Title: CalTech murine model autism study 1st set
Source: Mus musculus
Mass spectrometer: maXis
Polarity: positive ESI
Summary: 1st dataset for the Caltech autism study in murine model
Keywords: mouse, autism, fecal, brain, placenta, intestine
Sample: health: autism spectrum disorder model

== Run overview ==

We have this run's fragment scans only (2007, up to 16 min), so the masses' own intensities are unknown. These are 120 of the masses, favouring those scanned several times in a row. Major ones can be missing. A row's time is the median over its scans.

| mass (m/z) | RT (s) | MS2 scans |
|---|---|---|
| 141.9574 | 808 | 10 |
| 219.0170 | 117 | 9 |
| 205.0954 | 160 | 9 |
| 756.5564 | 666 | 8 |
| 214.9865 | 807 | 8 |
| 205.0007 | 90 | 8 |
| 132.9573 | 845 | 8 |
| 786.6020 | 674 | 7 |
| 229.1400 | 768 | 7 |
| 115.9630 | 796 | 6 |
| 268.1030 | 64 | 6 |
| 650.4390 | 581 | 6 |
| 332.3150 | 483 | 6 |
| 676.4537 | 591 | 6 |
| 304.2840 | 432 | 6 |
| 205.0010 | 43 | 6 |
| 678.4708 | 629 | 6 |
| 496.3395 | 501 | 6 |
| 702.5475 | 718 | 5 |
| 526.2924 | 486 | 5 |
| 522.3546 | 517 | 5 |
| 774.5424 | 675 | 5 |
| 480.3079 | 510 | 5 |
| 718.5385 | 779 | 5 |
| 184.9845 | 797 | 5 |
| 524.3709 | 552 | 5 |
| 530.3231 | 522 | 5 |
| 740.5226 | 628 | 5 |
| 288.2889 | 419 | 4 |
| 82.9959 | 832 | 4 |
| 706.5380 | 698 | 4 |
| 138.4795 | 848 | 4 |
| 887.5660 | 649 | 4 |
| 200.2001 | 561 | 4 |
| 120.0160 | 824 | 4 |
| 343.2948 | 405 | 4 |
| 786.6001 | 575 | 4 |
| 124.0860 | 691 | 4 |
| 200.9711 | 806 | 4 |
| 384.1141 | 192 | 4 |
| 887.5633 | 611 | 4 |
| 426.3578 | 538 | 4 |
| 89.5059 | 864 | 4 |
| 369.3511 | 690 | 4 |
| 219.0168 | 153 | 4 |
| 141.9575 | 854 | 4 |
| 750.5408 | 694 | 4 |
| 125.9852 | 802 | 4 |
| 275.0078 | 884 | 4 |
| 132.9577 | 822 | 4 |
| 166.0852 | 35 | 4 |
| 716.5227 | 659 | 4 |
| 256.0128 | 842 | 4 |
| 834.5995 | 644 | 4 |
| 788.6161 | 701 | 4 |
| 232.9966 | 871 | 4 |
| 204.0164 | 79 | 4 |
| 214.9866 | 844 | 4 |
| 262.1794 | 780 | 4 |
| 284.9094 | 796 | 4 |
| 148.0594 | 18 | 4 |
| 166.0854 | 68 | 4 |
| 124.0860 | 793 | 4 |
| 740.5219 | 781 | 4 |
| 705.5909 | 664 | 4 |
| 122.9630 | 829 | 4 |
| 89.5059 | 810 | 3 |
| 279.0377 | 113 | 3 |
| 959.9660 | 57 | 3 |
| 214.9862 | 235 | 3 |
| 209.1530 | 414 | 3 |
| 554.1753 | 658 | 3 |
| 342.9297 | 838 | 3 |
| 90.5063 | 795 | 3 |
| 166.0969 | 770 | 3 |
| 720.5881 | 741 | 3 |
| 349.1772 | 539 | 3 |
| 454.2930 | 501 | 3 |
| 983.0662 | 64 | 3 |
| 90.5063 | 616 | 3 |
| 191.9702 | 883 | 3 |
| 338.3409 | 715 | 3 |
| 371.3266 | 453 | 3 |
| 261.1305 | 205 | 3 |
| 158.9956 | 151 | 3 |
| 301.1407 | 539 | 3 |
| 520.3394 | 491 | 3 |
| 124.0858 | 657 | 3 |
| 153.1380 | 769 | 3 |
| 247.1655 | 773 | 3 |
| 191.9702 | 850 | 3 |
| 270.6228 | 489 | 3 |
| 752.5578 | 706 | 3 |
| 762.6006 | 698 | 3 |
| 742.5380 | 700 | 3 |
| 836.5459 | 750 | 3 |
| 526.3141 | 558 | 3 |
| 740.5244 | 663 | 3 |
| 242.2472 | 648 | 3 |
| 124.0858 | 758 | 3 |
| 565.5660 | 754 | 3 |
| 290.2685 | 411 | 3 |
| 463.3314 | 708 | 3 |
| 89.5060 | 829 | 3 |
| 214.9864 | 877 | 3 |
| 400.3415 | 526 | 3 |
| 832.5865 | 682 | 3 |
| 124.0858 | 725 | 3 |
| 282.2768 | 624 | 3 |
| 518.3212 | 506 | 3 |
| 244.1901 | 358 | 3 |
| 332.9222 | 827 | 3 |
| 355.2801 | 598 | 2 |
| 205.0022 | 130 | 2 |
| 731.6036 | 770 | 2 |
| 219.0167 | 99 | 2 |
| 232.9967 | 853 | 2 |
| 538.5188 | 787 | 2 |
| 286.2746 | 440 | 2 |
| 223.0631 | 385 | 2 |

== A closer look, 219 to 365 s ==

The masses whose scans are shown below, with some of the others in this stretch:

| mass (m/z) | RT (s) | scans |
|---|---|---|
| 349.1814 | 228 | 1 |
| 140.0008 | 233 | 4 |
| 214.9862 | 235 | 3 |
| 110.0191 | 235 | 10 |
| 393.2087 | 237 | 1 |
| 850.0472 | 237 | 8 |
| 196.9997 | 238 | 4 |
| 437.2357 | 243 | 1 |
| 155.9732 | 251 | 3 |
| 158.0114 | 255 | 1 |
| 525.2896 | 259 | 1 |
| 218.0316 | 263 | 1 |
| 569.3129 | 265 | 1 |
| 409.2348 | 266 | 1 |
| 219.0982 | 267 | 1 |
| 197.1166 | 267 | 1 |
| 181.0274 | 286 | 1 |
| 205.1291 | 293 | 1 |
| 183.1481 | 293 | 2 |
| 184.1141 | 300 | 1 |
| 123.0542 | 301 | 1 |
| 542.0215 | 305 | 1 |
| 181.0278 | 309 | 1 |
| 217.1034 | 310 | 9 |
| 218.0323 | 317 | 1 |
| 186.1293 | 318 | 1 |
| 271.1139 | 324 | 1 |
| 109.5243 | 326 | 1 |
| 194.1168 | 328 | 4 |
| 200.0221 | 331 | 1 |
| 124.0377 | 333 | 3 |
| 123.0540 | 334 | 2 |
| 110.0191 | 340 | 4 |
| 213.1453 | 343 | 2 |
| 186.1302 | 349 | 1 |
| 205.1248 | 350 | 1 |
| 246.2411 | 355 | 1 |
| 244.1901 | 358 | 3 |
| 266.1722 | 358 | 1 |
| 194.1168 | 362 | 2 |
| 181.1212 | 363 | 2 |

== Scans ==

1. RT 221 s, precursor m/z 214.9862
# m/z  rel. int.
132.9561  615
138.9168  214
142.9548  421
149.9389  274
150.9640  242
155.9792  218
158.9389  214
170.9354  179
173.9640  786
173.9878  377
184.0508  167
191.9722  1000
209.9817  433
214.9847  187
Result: Reads as inorganic or metal-containing ion.

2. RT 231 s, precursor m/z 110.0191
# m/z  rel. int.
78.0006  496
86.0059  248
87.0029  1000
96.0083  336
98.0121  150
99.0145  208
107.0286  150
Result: Reads as inorganic or metal-containing ion.

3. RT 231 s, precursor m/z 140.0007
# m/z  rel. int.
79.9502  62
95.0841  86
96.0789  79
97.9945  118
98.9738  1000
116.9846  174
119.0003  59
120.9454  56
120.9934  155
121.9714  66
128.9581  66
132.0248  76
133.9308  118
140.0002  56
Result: Best ion formula, uncertain: C2H6NO4S+. A better scan would help confirm this.
Fragment ions: 140.0002 C2H6NO4S+ precursor; 98.9738 H3O4S+ (loss of C2H3N)

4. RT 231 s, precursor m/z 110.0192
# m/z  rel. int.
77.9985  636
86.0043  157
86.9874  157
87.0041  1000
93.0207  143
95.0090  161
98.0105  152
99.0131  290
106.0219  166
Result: Reads as inorganic or metal-containing ion. A better scan would help confirm this.

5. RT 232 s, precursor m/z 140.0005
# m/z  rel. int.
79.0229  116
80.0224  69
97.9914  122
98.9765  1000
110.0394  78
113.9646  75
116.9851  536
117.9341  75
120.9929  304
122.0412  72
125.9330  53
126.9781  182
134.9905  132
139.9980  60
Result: Reads as inorganic or metal-containing ion.

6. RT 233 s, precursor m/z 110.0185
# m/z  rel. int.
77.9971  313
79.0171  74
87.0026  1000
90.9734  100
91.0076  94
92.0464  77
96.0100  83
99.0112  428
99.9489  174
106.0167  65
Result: Reads as inorganic or metal-containing ion.

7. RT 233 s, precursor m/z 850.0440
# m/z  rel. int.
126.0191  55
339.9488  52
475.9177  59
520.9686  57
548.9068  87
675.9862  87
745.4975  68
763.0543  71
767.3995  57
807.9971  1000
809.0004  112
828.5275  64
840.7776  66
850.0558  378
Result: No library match. No formula scored well. Losses from the precursor: C3H6 to 807.9971.

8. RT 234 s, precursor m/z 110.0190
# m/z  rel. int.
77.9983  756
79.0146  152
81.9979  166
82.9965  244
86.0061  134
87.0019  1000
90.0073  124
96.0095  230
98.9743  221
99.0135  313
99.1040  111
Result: Reads as inorganic or metal-containing ion. A better scan would help confirm this.

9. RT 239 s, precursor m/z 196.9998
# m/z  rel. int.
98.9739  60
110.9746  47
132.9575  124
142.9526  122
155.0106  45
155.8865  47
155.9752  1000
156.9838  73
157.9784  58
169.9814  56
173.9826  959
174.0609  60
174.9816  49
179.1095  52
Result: Reads as inorganic or metal-containing ion.

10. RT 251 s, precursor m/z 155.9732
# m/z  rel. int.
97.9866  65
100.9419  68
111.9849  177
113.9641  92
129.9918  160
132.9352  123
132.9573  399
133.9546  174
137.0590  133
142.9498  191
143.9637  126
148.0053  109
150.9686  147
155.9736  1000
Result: Reads as inorganic or metal-containing ion.

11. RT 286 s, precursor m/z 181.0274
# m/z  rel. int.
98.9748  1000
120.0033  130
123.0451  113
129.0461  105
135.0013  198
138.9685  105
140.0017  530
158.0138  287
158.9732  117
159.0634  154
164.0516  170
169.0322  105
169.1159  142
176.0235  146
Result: Best ion formula, uncertain: C4H9N2O4S+. This ion alone may not settle the call. Some main peaks are unassigned, so the spectrum may be mixed.

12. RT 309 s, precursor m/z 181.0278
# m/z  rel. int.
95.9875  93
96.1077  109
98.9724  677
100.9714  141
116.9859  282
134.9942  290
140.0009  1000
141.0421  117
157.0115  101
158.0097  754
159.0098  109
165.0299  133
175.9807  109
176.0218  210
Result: Probably not a sample metabolite as such: calcium adduct ion, CaC6H9N2O2+.

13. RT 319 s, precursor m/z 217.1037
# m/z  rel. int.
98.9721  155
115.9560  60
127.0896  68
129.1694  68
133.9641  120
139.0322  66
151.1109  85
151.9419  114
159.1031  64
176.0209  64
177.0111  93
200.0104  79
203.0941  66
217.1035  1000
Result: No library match. No formula scored well.

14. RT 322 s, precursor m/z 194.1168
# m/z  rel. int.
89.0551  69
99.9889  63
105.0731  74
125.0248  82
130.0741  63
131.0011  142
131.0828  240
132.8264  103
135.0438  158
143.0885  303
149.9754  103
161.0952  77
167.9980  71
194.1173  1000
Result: Best ion formula, uncertain: C11H16NO2+.

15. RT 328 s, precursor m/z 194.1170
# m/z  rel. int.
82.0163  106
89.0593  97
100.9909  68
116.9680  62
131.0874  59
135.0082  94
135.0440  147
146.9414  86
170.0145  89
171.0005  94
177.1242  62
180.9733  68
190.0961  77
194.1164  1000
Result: Best ion formula, uncertain: C11H16NO2+.

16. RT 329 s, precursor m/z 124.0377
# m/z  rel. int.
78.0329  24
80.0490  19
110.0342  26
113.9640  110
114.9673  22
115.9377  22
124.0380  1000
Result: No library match. No formula scored well. Losses from the precursor: CH2O2 to 78.0329.

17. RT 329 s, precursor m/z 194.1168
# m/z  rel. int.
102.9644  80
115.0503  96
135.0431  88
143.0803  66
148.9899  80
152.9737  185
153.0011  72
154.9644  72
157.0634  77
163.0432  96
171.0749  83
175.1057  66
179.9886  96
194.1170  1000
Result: Best ion formula, uncertain: C11H16NO2+. A better scan would help confirm this.

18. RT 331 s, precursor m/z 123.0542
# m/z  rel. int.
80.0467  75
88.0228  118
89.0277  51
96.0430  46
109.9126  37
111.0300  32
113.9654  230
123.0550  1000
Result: Best ion formula, uncertain: C6H7N2O+. A better scan would help confirm this.

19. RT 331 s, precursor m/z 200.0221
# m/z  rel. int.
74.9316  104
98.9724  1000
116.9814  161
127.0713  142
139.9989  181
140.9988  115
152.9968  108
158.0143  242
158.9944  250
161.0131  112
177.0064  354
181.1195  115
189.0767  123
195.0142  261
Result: Probably not a sample metabolite as such: calcium adduct ion, CaC6H10NO4+.

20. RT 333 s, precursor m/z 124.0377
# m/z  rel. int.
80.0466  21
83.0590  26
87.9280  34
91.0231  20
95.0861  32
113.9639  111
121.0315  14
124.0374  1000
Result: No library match. No formula scored well. Losses from the precursor: CO2 to 80.0466.

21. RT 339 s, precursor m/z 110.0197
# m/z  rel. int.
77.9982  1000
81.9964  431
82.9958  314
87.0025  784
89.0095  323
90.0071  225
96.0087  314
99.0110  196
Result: Reads as inorganic or metal-containing ion. A better scan would help confirm this.

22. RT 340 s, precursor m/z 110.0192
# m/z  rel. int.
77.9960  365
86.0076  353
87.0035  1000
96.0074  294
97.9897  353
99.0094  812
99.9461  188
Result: Reads as inorganic or metal-containing ion.

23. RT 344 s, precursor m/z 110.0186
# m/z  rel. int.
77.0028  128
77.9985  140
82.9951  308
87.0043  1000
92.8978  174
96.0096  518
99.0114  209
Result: Reads as inorganic or metal-containing ion.

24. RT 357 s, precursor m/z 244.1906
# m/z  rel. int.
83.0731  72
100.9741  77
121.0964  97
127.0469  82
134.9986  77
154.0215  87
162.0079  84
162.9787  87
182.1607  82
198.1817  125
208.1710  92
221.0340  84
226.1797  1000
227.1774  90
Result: C13H26NO3+; most likely C13H25NO3 as [M+H]+. No structure assigned.
Fragment ions: 226.1797 C13H24NO2+ (loss of H2O)

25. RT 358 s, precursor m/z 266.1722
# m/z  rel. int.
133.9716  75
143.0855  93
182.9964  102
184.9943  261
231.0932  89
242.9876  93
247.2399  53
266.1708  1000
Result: Appears at about the same time as scan 24, and together they fit one molecule, C13H25NO3, as [M+H]+ there and [M+Na]+ here. That would make the ion C13H25NNaO3+.

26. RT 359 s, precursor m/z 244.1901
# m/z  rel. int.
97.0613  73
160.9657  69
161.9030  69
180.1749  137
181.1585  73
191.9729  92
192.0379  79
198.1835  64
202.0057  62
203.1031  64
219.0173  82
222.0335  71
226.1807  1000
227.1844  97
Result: C13H26NO3+; most likely C13H25NO3 as [M+H]+. No structure assigned.
Fragment ions: 226.1807 C13H24NO2+ (loss of H2O); 198.1835 C12H24NO+ (loss of CH2O2); 181.1585 C12H21O+ (loss of CH5NO2); 180.1749 C12H22N+ (loss of CH2O2 + H2O)

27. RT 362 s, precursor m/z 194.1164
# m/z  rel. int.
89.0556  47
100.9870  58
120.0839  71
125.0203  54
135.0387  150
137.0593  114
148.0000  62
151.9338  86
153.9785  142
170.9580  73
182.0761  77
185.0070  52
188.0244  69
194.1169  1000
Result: Best ion formula, uncertain: C11H16NO2+. A better scan would help confirm this.

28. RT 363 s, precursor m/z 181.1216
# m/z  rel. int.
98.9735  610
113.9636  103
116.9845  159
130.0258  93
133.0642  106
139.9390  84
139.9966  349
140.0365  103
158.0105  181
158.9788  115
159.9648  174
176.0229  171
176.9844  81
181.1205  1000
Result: Ion formula C11H17O2+; adduct and structure open. A better scan would help confirm this. Some main peaks are unassigned, so the spectrum may be mixed.

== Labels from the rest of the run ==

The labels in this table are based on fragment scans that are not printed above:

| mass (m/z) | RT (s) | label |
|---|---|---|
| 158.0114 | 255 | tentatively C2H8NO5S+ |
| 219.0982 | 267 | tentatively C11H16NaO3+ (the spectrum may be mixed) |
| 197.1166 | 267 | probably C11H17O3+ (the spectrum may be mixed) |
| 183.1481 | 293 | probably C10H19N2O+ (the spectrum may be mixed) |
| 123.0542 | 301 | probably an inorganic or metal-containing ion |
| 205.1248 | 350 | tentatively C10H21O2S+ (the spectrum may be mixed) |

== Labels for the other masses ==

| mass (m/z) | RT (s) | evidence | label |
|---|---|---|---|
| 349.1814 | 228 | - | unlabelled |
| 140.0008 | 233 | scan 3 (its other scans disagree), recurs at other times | tentatively C2H6NO4S+ (perhaps background, or a peak's tail) |
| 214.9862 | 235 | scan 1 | probably an inorganic or metal-containing ion |
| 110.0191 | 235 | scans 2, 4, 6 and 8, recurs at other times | probably an inorganic or metal-containing ion (perhaps background, or a peak's tail) |
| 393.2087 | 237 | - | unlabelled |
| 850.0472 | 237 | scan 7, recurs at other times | unlabelled (perhaps background, or a peak's tail) |
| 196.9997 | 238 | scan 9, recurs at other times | probably an inorganic or metal-containing ion (perhaps background, or a peak's tail) |
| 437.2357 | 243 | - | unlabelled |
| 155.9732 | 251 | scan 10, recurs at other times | probably an inorganic or metal-containing ion (perhaps background, or a peak's tail) |
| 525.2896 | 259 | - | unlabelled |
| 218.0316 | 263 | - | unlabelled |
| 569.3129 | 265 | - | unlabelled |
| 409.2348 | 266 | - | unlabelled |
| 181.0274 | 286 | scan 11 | tentatively C4H9N2O4S+ (the spectrum may be mixed) |
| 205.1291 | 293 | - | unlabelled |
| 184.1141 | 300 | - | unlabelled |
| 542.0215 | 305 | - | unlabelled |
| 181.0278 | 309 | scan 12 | probably a calcium adduct ion |
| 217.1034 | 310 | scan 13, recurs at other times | unlabelled (perhaps background, or a peak's tail) |
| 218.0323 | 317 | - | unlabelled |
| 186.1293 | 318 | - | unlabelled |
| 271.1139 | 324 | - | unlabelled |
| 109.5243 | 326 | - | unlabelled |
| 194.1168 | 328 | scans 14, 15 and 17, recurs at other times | tentatively C11H16NO2+ (perhaps background, or a peak's tail) |
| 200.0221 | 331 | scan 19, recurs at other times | probably a calcium adduct ion (perhaps background, or a peak's tail) |
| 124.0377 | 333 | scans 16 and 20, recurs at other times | unlabelled (perhaps background, or a peak's tail) |
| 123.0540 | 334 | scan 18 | tentatively C6H7N2O+ |
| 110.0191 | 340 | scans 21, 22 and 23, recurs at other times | probably an inorganic or metal-containing ion (perhaps background, or a peak's tail) |
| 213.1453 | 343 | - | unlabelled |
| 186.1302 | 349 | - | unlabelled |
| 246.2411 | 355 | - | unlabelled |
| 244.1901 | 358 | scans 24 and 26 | probably C13H25NO3 [M+H]+ |
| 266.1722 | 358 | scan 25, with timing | probably [M+Na]+ of the molecule that gives 244.1901 (C13H25NO3) |
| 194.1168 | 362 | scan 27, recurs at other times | tentatively C11H16NO2+ (perhaps background, or a peak's tail) |
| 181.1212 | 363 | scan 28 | probably C11H17O2+ (the spectrum may be mixed) |

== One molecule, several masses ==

- At 358 s, 2 masses probably come from one molecule, C13H25NO3: 244.1901 [M+H]+ and 266.1722 [M+Na]+.